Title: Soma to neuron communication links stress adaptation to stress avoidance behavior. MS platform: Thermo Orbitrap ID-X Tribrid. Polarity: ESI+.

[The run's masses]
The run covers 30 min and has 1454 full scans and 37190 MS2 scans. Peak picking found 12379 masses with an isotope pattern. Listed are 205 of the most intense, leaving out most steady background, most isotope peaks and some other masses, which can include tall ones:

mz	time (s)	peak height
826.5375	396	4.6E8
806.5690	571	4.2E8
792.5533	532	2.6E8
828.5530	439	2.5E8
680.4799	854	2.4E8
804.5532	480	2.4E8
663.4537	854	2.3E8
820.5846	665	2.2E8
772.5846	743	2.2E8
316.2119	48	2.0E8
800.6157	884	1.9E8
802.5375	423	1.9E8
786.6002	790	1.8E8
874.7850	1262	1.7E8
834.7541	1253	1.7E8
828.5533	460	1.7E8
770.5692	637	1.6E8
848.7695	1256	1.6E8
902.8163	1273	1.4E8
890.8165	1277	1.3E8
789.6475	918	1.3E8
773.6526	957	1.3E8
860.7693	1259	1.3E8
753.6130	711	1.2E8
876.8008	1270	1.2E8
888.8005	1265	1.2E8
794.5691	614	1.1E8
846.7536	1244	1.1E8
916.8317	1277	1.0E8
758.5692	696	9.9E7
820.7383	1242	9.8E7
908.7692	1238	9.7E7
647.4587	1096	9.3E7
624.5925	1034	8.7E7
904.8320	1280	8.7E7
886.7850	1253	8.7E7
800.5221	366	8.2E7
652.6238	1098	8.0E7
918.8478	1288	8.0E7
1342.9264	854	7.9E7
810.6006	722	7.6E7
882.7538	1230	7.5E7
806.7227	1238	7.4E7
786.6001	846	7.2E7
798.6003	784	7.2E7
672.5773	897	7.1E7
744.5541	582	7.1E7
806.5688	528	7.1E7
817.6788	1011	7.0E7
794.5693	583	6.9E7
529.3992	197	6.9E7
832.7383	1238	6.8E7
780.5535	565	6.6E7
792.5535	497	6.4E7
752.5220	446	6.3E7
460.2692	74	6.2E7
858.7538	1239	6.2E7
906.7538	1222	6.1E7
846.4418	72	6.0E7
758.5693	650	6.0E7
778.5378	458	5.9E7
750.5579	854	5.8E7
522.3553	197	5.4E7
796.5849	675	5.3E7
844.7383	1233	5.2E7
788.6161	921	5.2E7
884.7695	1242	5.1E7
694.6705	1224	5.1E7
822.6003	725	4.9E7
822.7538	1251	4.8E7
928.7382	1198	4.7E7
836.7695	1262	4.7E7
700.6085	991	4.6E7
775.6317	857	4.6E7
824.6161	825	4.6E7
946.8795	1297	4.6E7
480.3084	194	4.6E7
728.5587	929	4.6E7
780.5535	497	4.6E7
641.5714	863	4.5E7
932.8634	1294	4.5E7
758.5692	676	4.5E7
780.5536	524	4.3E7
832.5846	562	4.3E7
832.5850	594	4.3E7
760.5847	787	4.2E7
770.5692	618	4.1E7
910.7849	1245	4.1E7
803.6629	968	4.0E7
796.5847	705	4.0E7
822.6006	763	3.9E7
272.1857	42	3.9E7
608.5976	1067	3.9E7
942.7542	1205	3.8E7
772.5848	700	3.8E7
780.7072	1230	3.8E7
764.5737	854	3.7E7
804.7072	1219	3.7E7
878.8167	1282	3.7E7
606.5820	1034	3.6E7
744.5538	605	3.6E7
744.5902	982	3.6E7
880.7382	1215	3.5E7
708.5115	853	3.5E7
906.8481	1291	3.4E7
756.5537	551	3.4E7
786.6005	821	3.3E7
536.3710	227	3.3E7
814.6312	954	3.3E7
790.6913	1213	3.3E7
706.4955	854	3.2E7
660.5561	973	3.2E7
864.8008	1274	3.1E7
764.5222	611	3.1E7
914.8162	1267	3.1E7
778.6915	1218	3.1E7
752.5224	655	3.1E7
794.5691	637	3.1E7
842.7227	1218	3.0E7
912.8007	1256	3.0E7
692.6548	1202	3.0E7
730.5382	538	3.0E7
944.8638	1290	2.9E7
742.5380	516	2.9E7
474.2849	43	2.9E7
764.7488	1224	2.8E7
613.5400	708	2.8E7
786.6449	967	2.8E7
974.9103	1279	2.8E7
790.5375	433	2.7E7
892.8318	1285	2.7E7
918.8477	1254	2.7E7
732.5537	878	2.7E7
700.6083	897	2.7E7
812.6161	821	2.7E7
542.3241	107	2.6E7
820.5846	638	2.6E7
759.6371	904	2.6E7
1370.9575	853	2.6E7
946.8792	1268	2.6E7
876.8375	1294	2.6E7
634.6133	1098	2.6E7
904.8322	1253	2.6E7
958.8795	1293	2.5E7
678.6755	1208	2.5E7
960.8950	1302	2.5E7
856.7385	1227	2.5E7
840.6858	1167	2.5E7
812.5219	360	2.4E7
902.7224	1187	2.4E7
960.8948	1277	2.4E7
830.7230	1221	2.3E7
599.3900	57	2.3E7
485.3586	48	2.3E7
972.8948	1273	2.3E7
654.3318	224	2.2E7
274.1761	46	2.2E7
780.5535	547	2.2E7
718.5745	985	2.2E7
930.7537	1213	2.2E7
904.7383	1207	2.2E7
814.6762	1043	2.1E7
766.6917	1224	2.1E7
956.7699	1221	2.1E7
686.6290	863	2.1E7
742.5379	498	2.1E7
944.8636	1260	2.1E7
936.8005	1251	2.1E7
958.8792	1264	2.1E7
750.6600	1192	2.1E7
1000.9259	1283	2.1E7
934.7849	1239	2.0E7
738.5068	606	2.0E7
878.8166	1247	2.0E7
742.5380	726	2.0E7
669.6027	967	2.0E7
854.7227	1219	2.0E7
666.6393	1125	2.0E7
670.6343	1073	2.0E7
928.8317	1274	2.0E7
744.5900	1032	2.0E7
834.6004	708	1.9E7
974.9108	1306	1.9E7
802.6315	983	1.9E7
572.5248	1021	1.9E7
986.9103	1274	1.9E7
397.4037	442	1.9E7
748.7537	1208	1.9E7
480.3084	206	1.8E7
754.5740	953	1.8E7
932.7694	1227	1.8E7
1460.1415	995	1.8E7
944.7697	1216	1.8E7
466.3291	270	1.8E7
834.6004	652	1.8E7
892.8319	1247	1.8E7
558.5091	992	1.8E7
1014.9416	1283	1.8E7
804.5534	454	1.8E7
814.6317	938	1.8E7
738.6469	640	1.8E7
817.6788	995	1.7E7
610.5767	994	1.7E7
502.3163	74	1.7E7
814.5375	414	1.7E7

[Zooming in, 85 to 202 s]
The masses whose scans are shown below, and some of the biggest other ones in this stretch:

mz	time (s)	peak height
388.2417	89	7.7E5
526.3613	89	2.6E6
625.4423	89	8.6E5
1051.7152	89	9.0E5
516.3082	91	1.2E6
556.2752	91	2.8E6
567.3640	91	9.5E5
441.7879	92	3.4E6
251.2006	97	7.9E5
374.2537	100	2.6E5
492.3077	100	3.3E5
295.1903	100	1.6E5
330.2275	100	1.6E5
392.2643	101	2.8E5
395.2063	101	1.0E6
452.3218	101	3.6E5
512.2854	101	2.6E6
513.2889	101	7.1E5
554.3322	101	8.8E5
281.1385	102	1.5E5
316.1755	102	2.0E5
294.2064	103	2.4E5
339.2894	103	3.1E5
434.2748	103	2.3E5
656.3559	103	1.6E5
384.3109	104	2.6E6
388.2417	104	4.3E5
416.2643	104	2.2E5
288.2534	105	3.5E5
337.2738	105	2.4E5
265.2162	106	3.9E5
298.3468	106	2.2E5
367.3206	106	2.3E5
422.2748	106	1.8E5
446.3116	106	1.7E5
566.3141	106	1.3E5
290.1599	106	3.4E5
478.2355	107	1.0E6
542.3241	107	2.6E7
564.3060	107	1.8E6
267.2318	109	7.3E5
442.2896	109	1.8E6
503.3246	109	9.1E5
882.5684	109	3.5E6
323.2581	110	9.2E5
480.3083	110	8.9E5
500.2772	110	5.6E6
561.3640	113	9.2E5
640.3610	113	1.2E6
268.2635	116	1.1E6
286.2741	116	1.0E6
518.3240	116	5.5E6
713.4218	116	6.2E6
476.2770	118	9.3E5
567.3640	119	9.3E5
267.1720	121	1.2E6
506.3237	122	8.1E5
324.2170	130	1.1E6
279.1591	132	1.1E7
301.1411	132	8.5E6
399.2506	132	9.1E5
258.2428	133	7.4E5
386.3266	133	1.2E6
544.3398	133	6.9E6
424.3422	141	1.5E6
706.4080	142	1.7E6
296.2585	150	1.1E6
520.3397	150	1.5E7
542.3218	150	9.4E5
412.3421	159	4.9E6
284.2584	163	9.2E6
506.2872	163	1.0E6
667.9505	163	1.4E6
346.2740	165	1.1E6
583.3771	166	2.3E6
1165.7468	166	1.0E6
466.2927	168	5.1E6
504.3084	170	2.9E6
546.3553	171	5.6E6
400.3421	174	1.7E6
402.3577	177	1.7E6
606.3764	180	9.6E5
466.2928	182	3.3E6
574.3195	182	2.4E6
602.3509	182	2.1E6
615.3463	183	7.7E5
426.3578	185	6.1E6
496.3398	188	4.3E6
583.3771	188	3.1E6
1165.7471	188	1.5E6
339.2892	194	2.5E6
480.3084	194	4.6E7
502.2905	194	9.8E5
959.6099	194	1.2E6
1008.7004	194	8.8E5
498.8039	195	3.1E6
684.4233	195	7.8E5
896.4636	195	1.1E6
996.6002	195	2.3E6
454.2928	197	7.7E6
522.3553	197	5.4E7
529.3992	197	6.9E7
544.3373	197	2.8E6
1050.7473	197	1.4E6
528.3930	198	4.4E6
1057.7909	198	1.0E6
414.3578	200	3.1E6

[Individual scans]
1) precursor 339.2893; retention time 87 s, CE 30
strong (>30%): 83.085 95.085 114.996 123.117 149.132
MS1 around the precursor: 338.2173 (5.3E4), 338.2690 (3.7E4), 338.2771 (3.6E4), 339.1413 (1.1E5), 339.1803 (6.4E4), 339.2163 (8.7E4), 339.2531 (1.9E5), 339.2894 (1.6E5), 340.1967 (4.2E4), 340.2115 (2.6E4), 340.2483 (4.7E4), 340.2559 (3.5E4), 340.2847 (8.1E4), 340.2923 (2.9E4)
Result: Ion formula C21H39O3+; adduct and structure open.
Peak formulas, by exact mass: 149.132 = C11H17+; 123.117 = C9H15+; 95.085 = C7H11+; 83.085 = C6H11+

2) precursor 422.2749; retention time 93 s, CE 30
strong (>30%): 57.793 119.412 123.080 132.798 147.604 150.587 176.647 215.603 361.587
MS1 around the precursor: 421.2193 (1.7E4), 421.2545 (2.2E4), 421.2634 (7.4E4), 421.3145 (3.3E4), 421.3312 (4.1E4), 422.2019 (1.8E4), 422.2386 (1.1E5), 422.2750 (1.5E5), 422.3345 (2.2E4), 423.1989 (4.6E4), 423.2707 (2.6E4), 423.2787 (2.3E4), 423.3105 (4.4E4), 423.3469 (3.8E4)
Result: Ion formula probably C20H40NO8+. This ion alone may not settle the call. Some main peaks are unassigned, so the spectrum may be mixed. The spectrum may be mixed.

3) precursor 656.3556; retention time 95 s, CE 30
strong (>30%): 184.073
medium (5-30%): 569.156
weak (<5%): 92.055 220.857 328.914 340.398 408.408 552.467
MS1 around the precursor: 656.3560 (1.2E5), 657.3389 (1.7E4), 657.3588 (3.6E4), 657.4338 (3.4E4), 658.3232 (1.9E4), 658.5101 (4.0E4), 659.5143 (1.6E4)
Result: Candidate ion formulas, none certain: C33H55NO10P+ 0.49.

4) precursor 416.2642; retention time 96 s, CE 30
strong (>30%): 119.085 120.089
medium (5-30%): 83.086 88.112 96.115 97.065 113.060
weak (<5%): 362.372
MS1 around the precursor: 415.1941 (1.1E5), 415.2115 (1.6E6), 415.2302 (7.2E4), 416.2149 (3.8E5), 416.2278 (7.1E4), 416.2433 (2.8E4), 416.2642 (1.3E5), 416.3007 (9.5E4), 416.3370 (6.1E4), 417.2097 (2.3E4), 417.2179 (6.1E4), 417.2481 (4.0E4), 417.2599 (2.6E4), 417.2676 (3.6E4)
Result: Small ions: 119.085 C9H11+, 113.060 C6H9O2+, 97.065 C6H9O+, 88.112 C5H14N+, 83.086 C6H11+. The spectrum may be mixed.

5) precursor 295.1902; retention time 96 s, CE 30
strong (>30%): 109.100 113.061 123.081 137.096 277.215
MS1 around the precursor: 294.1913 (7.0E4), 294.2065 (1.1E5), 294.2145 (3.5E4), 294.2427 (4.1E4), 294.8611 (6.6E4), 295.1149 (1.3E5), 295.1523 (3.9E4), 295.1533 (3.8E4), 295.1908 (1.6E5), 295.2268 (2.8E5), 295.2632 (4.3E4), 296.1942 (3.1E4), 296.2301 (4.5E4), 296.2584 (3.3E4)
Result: Ion formula probably C17H27O4+. The spectrum may be mixed.
Peak formulas, by exact mass: 137.096 = C9H13O+; 123.081 = C8H11O+; 109.100 = C8H13+

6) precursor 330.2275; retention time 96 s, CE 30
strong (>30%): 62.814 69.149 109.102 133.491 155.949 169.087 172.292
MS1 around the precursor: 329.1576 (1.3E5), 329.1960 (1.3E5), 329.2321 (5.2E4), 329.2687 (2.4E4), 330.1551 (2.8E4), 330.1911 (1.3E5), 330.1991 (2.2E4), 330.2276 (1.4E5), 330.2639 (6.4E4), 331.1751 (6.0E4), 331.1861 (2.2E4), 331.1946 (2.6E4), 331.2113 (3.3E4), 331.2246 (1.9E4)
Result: Ion formula probably C17H32NO5+. This scan alone may not settle the call. Some main peaks are unassigned, so the spectrum may be mixed. The spectrum may be mixed.

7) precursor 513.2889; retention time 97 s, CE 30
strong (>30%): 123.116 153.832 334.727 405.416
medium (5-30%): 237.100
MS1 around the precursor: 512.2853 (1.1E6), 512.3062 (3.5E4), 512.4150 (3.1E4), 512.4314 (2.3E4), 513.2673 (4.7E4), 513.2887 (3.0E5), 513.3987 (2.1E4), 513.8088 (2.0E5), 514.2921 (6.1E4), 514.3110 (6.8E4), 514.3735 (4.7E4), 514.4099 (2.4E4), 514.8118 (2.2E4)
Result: Ion formula probably C26H42NO9+. The selected precursor is its M+1 isotope peak.

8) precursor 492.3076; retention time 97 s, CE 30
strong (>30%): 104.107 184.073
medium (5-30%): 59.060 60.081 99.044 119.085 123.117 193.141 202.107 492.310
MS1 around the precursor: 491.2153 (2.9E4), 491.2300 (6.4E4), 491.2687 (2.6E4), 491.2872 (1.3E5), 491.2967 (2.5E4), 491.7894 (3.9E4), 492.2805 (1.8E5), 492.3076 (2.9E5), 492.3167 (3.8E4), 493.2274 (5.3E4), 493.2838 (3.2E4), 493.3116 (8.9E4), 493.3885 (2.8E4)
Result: A weak lead: LPC 16:2, C24H46NO7P, [M+H]+. The spectrum may be mixed.
Peak formulas, by exact mass: 492.310 = precursor; 202.107 = C9H16NO4+; 184.073 = C5H15NO4P+; 123.117 = C9H15+; 119.085 = C9H11+; 104.107 = C5H14NO+; 99.044 = C5H7O2+; 60.081 = C3H10N+

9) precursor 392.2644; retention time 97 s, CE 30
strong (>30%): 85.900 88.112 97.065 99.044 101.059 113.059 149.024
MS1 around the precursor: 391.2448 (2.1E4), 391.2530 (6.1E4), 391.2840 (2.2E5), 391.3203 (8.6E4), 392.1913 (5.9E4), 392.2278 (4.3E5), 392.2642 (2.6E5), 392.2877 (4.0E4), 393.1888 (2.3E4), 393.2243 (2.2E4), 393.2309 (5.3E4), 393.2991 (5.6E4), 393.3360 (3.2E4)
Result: Ion formula probably C19H38NO7+. The spectrum may be mixed.
Peak formulas, by exact mass: 149.024 = C8H5O3+; 113.059 = C6H9O2+; 101.059 = C5H9O2+; 99.044 = C5H7O2+; 97.065 = C6H9O+; 88.112 = C5H14N+

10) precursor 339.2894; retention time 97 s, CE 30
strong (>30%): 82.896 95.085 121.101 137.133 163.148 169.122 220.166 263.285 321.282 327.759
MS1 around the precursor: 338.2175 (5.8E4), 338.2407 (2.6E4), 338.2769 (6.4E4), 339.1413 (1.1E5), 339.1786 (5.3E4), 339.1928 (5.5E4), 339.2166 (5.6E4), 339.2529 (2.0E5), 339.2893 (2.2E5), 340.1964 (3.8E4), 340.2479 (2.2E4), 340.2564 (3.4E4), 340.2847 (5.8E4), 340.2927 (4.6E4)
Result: Ion formula probably C21H39O3+. The spectrum may be mixed.

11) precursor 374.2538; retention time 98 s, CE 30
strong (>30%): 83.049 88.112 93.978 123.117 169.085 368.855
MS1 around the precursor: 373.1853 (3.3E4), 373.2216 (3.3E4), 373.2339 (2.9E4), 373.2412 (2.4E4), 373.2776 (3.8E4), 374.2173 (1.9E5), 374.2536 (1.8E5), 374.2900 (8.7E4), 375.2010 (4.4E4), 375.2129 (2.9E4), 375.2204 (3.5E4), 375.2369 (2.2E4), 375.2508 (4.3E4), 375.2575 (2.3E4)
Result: Ion formula probably C19H36NO6+. This scan alone may not settle the call. The spectrum may be mixed.
Peak formulas, by exact mass: 169.085 = C9H13O3+; 123.117 = C9H15+; 88.112 = C5H14N+; 83.049 = C5H7O+

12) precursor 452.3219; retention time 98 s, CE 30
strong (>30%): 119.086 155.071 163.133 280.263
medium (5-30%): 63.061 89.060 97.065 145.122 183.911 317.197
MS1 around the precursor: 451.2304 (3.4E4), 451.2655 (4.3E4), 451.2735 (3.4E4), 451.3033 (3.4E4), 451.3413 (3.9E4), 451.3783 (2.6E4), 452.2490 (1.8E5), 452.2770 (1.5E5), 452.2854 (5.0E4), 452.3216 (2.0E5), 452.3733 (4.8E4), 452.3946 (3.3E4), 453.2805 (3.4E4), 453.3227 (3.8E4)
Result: Ion formula probably C22H46NO8+. The spectrum may be mixed.

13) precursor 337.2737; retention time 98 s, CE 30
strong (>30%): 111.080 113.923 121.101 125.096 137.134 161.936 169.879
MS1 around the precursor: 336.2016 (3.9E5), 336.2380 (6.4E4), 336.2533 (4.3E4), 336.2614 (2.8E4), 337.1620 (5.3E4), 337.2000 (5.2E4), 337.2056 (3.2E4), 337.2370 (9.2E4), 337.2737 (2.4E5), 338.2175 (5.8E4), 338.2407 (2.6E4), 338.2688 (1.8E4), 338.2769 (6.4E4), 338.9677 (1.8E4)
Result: Ion formula probably C21H37O3+. The spectrum may be mixed.

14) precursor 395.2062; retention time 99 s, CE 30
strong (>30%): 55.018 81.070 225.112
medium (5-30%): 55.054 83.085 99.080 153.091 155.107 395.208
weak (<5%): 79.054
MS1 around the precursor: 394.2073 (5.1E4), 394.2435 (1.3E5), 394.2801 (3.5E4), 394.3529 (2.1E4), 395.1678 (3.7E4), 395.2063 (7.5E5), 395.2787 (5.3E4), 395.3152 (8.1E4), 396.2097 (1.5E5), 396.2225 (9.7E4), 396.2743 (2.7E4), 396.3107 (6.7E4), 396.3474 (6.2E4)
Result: Ion formula probably C21H31O7+.
Peak formulas, by exact mass: 395.208 = precursor; 225.112 = C12H17O4+; 155.107 = C9H15O2+; 153.091 = C9H13O2+; 99.080 = C6H11O+; 83.085 = C6H11+; 81.070 = C6H9+; 79.054 = C6H7+; 55.054 = C4H7+; 55.018 = C3H3O+

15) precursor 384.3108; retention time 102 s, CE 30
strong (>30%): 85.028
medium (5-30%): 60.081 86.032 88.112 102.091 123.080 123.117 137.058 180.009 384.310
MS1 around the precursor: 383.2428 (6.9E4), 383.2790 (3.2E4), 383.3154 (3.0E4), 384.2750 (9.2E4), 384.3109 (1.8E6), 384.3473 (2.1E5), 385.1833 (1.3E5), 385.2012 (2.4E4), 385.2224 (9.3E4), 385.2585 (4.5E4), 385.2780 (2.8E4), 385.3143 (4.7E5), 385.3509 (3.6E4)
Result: Ion formula C22H42NO4+; adduct and structure open. Likely class: Fatty Acyls.
Peak formulas, by exact mass: 384.310 = precursor; 123.117 = C9H15+; 123.080 = C8H11O+; 102.091 = C5H12NO+; 88.112 = C5H14N+; 85.028 = C4H5O2+; 60.081 = C3H10N+

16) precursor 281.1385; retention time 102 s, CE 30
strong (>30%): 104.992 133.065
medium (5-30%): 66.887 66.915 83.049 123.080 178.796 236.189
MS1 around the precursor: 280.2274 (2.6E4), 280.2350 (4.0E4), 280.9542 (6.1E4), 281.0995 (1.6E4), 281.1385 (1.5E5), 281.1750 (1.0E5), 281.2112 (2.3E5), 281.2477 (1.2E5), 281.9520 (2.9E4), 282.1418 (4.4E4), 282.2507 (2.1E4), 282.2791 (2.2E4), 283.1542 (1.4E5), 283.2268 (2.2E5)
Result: Small ions: 123.080 C8H11O+, 83.049 C5H7O+. The spectrum may be mixed.

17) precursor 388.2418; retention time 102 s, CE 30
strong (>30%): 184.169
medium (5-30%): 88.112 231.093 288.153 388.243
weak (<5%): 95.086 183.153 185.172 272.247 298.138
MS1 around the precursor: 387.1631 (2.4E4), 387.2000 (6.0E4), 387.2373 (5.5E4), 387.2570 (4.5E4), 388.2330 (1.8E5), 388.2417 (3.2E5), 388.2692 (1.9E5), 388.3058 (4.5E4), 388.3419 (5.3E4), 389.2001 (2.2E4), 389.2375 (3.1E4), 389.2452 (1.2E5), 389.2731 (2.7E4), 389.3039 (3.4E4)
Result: Candidate ion formulas, none certain: C22H34N3OS+ 0.76. The first would be C22H33N3OS as [M+H]+. If C22H34N3OS+: peaks explained: 184.169 C11H22NO+, 95.086 C7H11+, 88.112 C5H14N+. The spectrum may be mixed.

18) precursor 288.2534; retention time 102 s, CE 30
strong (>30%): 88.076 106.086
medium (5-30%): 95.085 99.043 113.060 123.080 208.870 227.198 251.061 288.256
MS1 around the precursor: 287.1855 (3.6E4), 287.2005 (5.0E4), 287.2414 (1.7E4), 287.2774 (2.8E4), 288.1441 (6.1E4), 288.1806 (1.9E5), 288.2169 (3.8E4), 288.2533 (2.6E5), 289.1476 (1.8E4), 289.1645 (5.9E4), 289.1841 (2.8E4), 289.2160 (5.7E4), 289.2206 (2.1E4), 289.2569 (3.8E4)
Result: Lauryl diethanolamide, CCCCCCCCCCCC(=O)N(CCO)CCO or a close isomer (C16H33NO3, [M+H]+). Likely class: Fatty Acyls.
Possible structures for C16H33NO3 [M+H]+ (probability): Lauryl diethanolamide, CCCCCCCCCCCC(=O)N(CCO)CCO, p=0.15; something else, p=0.85
Peak formulas, by exact mass: 288.256 = precursor; 123.080 = C8H11O+; 113.060 = C6H9O2+; 106.086 = C4H12NO2+; 99.043 = C5H7O2+; 95.085 = C7H11+; 88.076 = C4H10NO+

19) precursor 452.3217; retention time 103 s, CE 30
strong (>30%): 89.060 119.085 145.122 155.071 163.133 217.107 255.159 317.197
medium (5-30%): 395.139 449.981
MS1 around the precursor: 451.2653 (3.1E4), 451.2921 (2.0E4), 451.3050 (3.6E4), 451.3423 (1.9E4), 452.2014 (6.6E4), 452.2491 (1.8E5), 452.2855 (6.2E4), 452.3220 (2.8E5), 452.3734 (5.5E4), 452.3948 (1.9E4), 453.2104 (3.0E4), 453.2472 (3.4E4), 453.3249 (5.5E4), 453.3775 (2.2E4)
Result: Tentatively Bis[2-(2-butoxyethoxy)ethyl] hexandioate, CCCCOCCOCCOC(=O)CCCCC(=O)OCCOCCOCCCC or a related isomer (C22H42O8, [M+NH4]+). This scan alone may not settle the call. The spectrum may be mixed.
Possible structures for C22H42O8 [M+NH4]+ (probability): Bis[2-(2-butoxyethoxy)ethyl] hexandioate, CCCCOCCOCCOC(=O)CCCCC(=O)OCCOCCOCCCC, p=0.22; bis[2-[2-(2-methylpropoxy)ethoxy]ethyl] hexanedioate, CC(C)COCCOCCOC(=O)CCCCC(=O)OCCOCCOCC(C)C, p=0.03; something else, p=0.75
Peak formulas, by exact mass: 217.107 = C10H17O5+; 163.133 = C8H19O3+; 145.122 = C8H17O2+; 119.085 = C9H11+; 89.060 = C4H9O2+

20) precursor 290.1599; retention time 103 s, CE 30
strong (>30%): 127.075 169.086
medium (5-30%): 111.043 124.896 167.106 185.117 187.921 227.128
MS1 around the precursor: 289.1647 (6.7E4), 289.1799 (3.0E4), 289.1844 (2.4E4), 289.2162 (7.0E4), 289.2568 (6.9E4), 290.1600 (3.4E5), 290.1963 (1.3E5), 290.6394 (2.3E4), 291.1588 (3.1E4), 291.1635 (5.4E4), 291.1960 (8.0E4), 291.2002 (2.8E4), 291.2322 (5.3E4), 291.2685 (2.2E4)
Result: Ion C13H24NO6+, likely [M+NH4]+ of C13H20O6; structure open.
Peak formulas, by exact mass: 227.128 = C12H19O4+; 185.117 = C10H17O3+; 169.086 = C9H13O3+; 167.106 = C10H15O2+; 127.075 = C7H11O2+; 111.043 = C6H7O2+

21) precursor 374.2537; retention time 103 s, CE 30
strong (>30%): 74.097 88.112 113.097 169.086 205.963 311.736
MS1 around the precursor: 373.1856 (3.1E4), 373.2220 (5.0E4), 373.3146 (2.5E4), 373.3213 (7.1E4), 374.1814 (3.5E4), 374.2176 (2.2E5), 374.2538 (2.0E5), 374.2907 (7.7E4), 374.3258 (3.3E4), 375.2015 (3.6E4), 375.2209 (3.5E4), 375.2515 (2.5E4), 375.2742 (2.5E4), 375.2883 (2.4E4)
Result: Ion formula probably C19H36NO6+. This scan alone may not settle the call. The spectrum may be mixed.
Peak formulas, by exact mass: 169.086 = C9H13O3+; 113.097 = C7H13O+; 88.112 = C5H14N+; 74.097 = C4H12N+

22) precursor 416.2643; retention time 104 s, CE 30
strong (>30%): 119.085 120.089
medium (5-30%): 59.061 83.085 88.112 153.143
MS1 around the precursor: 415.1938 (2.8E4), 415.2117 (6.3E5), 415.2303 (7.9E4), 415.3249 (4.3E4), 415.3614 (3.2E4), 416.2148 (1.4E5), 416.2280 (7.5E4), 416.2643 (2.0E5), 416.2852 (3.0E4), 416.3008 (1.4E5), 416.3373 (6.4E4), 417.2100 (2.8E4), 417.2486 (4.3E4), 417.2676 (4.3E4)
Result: Small ions: 119.085 C9H11+, 88.112 C5H14N+, 83.085 C6H11+, 59.061 C2H7N2+. The spectrum may be mixed.

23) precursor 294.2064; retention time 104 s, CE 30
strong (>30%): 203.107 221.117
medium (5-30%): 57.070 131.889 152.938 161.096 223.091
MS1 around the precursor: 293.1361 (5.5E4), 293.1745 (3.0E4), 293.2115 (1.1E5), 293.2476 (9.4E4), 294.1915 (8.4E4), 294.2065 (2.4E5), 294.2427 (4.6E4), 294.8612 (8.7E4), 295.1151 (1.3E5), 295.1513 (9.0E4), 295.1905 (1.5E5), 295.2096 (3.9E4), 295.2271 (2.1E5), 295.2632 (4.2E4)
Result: Ion formula C17H28NO3+; adduct and structure open.
Peak formulas, by exact mass: 221.117 = C13H17O3+; 161.096 = C11H13O+; 57.070 = C4H9+

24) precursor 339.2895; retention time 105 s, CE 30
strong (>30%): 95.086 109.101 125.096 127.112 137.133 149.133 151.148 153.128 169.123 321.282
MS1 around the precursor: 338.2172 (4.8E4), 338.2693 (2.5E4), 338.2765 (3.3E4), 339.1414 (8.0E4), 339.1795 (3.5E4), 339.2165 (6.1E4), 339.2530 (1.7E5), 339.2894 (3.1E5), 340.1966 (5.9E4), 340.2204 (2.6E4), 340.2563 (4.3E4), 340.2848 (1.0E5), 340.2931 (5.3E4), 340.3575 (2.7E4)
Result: Ion formula C21H39O3+; adduct and structure open.
Peak formulas, by exact mass: 169.123 = C10H17O2+; 153.128 = C10H17O+; 151.148 = C11H19+; 149.133 = C11H17+; 137.133 = C10H17+; 127.112 = C8H15O+; 125.096 = C8H13O+; 109.101 = C8H13+; 95.086 = C7H11+

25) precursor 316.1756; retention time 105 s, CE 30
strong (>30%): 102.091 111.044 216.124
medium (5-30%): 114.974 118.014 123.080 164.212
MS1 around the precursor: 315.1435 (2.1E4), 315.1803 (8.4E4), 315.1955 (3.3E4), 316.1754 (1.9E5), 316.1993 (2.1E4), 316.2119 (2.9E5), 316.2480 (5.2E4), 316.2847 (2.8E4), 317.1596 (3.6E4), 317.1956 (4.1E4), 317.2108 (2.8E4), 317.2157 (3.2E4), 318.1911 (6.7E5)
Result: Ion formula C15H26NO6+; adduct and structure open. This scan alone may not settle the call. The spectrum may be mixed.
Peak formulas, by exact mass: 123.080 = C8H11O+; 111.044 = C6H7O2+; 102.091 = C5H12NO+

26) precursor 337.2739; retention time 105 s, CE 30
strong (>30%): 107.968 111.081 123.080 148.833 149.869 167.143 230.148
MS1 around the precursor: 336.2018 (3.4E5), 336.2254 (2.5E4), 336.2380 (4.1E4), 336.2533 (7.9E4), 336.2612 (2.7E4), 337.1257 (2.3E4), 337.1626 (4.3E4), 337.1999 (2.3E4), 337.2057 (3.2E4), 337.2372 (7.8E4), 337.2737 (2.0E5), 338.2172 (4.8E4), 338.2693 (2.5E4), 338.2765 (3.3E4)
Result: Ion formula probably C21H37O3+. The spectrum may be mixed.
Peak formulas, by exact mass: 167.143 = C11H19O+; 123.080 = C8H11O+; 111.081 = C7H11O+

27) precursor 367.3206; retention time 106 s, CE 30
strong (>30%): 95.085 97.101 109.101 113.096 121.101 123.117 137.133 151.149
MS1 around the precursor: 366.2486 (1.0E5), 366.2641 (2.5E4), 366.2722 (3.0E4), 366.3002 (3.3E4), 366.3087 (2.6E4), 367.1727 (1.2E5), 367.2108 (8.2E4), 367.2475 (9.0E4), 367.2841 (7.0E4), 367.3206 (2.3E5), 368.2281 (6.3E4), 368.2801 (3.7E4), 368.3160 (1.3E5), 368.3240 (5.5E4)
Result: Ion formula C23H43O3+; adduct and structure open.
Peak formulas, by exact mass: 151.149 = C11H19+; 137.133 = C10H17+; 123.117 = C9H15+; 121.101 = C9H13+; 113.096 = C7H13O+; 109.101 = C8H13+; 97.101 = C7H13+; 95.085 = C7H11+

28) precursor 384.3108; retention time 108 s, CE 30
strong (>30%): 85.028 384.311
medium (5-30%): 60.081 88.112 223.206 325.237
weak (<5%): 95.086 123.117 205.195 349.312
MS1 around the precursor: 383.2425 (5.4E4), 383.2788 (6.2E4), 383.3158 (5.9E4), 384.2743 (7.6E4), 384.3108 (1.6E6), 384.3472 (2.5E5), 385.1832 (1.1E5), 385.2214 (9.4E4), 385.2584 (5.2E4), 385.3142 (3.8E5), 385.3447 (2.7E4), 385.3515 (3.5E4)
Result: Fragments are those of a acylcarnitine. Mass fits CAR 15:1, C22H41NO4, as [M+H]+.
Peak formulas, by exact mass: 384.311 = precursor; 325.237 = C19H33O4+; 223.206 = C15H27O+; 205.195 = C15H25+; 123.117 = C9H15+; 95.086 = C7H11+; 88.112 = C5H14N+; 85.028 = C4H5O2+; 60.081 = C3H10N+

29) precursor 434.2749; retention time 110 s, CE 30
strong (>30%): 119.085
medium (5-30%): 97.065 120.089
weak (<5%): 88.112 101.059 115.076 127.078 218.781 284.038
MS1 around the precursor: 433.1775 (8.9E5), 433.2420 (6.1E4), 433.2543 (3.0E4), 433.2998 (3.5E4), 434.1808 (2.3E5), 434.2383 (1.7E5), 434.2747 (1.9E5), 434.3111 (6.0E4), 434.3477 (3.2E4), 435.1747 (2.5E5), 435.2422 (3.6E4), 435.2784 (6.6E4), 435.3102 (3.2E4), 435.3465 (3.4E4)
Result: Small ions: 119.085 C9H11+, 97.065 C6H9O+. The spectrum may be mixed.

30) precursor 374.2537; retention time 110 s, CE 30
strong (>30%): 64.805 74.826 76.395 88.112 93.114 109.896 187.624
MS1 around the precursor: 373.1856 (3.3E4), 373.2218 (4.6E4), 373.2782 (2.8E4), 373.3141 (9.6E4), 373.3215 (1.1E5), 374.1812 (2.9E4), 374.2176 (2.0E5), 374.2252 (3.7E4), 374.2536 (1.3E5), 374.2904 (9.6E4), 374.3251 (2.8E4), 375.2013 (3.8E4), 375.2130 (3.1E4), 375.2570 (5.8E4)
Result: Ion formula probably C19H36NO6+. This scan alone may not settle the call. Some main peaks are unassigned, so the spectrum may be mixed. The spectrum may be mixed.

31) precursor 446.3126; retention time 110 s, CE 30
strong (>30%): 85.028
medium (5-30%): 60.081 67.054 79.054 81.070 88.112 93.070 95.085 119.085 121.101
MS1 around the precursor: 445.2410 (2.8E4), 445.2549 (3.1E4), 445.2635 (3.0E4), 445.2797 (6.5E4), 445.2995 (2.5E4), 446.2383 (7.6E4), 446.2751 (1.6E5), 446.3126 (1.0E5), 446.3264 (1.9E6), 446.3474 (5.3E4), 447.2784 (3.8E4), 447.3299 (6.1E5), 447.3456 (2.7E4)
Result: A weak lead: CAR 16:1;O3, C23H43NO7, [M+H]+. The spectrum may be mixed.
Peak formulas, by exact mass: 121.101 = C9H13+; 119.085 = C9H11+; 95.085 = C7H11+; 93.070 = C7H9+; 88.112 = C5H14N+; 85.028 = C4H5O2+; 81.070 = C6H9+; 79.054 = C6H7+; 67.054 = C5H7+; 60.081 = C3H10N+

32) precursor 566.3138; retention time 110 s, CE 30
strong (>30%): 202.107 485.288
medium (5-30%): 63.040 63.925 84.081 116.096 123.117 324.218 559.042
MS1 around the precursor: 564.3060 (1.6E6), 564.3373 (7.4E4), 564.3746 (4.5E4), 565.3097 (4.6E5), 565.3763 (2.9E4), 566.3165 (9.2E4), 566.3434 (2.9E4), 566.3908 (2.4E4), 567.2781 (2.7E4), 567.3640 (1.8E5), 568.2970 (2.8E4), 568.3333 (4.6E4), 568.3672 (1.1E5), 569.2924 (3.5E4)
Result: Small ions: 123.117 C9H15+, 84.081 C5H10N+.

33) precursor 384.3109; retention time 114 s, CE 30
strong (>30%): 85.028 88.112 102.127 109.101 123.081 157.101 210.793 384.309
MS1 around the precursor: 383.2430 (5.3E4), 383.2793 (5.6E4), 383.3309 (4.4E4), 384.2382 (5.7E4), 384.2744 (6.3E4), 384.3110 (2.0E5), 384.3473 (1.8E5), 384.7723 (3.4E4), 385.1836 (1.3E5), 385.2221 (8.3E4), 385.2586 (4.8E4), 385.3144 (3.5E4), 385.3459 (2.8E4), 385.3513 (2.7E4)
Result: Ion formula probably C22H42NO4+. This scan alone may not settle the call. The spectrum may be mixed.
Peak formulas, by exact mass: 384.309 = precursor; 157.101 = C12H13+; 109.101 = C8H13+; 102.127 = C6H16N+; 88.112 = C5H14N+; 85.028 = C4H5O2+

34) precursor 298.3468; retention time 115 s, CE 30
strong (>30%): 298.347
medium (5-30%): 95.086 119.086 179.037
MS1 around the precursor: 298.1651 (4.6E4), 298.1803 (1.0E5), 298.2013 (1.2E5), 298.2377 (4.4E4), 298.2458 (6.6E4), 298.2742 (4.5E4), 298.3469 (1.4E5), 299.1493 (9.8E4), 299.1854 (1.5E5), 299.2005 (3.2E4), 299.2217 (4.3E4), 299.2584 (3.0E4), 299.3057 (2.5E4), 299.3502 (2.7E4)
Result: Ion formula C20H44N+; adduct and structure open. The spectrum may be mixed.

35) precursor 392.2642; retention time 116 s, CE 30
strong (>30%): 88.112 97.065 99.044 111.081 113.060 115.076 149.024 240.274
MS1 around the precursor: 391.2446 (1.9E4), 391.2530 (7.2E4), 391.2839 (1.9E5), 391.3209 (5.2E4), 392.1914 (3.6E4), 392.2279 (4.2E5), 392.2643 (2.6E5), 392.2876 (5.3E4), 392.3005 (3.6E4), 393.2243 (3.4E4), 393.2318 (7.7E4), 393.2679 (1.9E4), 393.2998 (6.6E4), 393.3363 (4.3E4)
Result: Ion formula probably C19H38NO7+. The spectrum may be mixed.
Peak formulas, by exact mass: 149.024 = C8H5O3+; 115.076 = C6H11O2+; 113.060 = C6H9O2+; 111.081 = C7H11O+; 99.044 = C5H7O2+; 97.065 = C6H9O+; 88.112 = C5H14N+

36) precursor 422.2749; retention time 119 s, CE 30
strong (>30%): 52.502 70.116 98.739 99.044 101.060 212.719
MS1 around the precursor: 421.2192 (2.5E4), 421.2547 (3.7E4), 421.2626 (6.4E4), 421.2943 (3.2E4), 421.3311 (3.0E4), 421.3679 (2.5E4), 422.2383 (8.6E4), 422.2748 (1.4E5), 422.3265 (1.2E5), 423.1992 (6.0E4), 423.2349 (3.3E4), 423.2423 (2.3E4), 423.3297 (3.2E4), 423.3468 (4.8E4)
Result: Ion formula probably C20H40NO8+. This ion alone may not settle the call. The spectrum may be mixed.

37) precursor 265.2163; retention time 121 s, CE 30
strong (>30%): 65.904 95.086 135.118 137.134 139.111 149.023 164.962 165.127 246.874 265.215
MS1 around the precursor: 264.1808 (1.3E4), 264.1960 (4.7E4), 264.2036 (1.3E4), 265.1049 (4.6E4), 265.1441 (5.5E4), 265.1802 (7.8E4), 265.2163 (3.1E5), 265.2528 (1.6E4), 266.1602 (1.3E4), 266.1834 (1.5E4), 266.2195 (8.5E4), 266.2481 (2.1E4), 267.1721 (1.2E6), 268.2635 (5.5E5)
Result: Ion formula probably C17H29O2+. This scan alone may not settle the call.
Possible structures for C17H28O2 [M+H]+ (probability): COC(=O)CC=C(C)CCC1=C(C)CCCC1(C)C, p=0.20; COC1CC=C(OC2CCC(C(C)C)=CC2C)CC1, p=0.03; C=C(CCCC)C(=O)OC1CC2CCC1(C)C2(C)C, p=0.03; something else, p=0.74
Peak formulas, by exact mass: 265.215 = precursor; 165.127 = C11H17O+; 139.111 = C9H15O+; 135.118 = C10H15+; 95.086 = C7H11+

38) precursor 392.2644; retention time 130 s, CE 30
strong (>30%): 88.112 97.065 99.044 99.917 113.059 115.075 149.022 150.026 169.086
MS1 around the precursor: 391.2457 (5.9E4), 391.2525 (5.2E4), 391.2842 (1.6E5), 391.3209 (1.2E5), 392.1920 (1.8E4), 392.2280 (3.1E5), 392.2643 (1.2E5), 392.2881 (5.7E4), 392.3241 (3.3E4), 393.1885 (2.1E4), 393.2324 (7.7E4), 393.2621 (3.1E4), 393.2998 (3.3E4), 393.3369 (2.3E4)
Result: Ion formula probably C19H38NO7+. The spectrum may be mixed.
Peak formulas, by exact mass: 169.086 = C9H13O3+; 149.022 = C8H5O3+; 115.075 = C6H11O2+; 113.059 = C6H9O2+; 99.044 = C5H7O2+; 97.065 = C6H9O+; 88.112 = C5H14N+

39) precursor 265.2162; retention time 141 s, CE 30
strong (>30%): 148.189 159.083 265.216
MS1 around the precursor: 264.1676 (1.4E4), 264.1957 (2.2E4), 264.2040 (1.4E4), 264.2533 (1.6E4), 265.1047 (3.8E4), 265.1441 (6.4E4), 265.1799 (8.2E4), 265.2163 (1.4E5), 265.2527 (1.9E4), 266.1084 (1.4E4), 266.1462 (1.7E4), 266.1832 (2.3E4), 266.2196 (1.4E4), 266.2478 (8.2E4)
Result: Ion formula probably C17H29O2+. This ion alone may not settle the call. The spectrum may be mixed.

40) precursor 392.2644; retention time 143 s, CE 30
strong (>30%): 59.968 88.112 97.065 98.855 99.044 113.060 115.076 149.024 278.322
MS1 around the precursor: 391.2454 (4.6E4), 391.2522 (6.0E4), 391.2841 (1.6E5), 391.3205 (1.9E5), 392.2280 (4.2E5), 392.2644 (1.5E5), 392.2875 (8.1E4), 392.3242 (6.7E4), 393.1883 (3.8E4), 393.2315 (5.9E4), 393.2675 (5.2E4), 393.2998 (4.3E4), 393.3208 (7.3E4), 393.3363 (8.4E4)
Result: Ion formula probably C19H38NO7+. This ion alone may not settle the call. The spectrum may be mixed.
Peak formulas, by exact mass: 149.024 = C8H5O3+; 115.076 = C6H11O2+; 113.060 = C6H9O2+; 99.044 = C5H7O2+; 97.065 = C6H9O+; 88.112 = C5H14N+

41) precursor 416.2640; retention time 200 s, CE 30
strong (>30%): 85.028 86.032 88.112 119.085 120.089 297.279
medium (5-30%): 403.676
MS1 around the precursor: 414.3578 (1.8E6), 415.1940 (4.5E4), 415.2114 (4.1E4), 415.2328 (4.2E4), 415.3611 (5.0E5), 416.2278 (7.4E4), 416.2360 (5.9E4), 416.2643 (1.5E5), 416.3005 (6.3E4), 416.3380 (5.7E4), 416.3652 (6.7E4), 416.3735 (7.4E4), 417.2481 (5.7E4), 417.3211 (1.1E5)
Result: Candidate ion formulas, none certain: C21H38NO7+ 0.54. If C21H38NO7+: assigned ions: 297.279 C19H37O2+, 119.085 C9H11+, 85.028 C4H5O2+. The spectrum may be mixed.

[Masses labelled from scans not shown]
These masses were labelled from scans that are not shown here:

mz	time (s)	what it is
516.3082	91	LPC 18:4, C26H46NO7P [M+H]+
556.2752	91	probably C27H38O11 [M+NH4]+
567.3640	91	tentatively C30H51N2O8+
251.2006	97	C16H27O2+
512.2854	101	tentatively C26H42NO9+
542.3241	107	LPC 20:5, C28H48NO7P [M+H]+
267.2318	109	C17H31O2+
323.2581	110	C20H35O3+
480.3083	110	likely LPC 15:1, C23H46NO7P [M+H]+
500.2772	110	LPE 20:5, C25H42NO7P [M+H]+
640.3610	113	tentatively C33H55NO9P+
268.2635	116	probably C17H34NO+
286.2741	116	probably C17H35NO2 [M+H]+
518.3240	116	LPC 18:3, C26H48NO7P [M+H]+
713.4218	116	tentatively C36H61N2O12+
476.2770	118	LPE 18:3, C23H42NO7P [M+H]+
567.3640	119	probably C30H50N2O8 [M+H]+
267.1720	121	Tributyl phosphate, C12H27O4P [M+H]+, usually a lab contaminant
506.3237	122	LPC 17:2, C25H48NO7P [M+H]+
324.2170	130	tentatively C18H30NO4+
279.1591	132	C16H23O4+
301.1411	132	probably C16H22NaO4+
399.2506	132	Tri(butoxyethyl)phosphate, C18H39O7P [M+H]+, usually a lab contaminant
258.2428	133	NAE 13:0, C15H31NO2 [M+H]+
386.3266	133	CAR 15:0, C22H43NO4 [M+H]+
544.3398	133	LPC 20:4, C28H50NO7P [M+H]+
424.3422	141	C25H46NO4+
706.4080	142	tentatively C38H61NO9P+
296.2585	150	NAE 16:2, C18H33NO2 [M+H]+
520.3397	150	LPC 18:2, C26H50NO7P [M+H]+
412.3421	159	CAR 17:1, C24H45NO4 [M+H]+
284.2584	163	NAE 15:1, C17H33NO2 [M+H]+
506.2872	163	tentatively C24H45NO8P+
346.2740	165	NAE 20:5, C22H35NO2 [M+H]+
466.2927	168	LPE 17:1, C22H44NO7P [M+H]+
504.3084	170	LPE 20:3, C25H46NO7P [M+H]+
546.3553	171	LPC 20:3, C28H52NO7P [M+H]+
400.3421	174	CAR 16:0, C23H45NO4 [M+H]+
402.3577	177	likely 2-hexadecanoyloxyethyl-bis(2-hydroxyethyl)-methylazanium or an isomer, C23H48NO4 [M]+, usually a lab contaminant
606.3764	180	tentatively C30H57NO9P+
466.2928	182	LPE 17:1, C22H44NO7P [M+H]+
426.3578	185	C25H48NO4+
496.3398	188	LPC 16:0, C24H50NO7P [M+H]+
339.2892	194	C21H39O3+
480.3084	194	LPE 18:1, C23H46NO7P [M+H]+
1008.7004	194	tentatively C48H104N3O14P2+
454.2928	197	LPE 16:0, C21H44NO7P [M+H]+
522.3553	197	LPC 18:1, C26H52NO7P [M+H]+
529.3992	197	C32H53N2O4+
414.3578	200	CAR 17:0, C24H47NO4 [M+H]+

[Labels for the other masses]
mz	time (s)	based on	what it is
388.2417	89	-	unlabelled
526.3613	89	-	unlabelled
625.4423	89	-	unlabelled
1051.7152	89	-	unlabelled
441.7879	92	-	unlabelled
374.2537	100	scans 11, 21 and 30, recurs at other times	tentatively C19H36NO6+ (the spectrum may be mixed) (perhaps background, or a peak's tail)
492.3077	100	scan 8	tentatively LPC 16:2, C24H46NO7P [M+H]+ (the spectrum may be mixed)
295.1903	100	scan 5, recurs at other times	tentatively C17H27O4+ (the spectrum may be mixed) (perhaps background, or a peak's tail)
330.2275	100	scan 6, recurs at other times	tentatively C17H32NO5+ (the spectrum may be mixed) (perhaps background, or a peak's tail)
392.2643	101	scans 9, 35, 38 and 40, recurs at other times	tentatively C19H38NO7+ (the spectrum may be mixed) (perhaps background, or a peak's tail)
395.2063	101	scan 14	tentatively C21H31O7+
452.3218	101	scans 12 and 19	tentatively Bis[2-(2-butoxyethoxy)ethyl] hexandioate or an isomer, C22H42O8 [M+NH4]+ (the spectrum may be mixed), usually a lab contaminant
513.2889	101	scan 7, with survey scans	probably an isotope peak of 512.2854
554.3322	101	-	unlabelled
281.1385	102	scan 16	unlabelled
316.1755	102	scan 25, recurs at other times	probably C15H26NO6+ (the spectrum may be mixed) (perhaps background, or a peak's tail)
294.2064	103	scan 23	C17H28NO3+
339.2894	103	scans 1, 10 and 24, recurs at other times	C21H39O3+ (perhaps background, or a peak's tail)
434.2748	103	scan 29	unlabelled
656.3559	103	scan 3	unlabelled
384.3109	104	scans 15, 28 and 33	CAR 15:1, C22H41NO4 [M+H]+
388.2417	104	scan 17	unlabelled
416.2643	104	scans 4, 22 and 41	unlabelled
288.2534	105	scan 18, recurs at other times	Lauryl diethanolamide or an isomer, C16H33NO3 [M+H]+, usually a lab contaminant (perhaps background, or a peak's tail)
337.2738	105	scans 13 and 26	tentatively C21H37O3+ (the spectrum may be mixed)
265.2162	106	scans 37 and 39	tentatively C17H29O2+
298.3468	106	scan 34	probably C20H44N+ (the spectrum may be mixed)
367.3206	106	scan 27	C23H43O3+
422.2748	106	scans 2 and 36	tentatively C20H40NO8+ (the spectrum may be mixed)
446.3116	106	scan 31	tentatively CAR 16:1;O3, C23H43NO7 [M+H]+ (the spectrum may be mixed)
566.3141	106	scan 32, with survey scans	probably an isotope peak of 564.3060
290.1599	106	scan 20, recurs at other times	probably C13H20O6 [M+NH4]+ (perhaps background, or a peak's tail)
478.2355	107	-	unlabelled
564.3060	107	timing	probably [M+Na]+ of the molecule that gives 542.3241 (LPC 20:5)
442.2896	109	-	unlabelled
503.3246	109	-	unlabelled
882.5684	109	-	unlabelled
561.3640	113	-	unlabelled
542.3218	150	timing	probably [M+Na]+ of the molecule that gives 520.3397 (LPC 18:2)
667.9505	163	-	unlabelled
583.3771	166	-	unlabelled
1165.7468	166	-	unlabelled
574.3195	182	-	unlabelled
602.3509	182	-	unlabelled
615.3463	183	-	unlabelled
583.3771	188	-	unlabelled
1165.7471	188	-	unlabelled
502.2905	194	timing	probably [M+Na]+ of the molecule that gives 480.3084 (LPE 18:1)
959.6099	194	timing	probably [2M+H]+ of the molecule that gives 480.3084 (LPE 18:1)
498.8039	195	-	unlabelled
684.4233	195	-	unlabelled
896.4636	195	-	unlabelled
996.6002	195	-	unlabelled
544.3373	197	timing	probably [M+Na]+ of the molecule that gives 522.3553 (LPC 18:1)
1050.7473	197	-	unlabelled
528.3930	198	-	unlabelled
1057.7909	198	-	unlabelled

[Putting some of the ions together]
- At 107 s, 2 masses probably come from one molecule, LPC 20:5 (C28H48NO7P): 542.3241 [M+H]+ and 564.3060 [M+Na]+.
- At 150 s, 2 masses probably come from one molecule, LPC 18:2 (C26H50NO7P): 520.3397 [M+H]+ and 542.3218 [M+Na]+.
- At 194 s, 3 masses probably come from one molecule, LPE 18:1 (C23H46NO7P): 480.3084 [M+H]+, 502.2905 [M+Na]+ and 959.6099 [2M+H]+.
- At 197 s, 2 masses probably come from one molecule, LPC 18:1 (C26H52NO7P): 522.3553 [M+H]+ and 544.3373 [M+Na]+.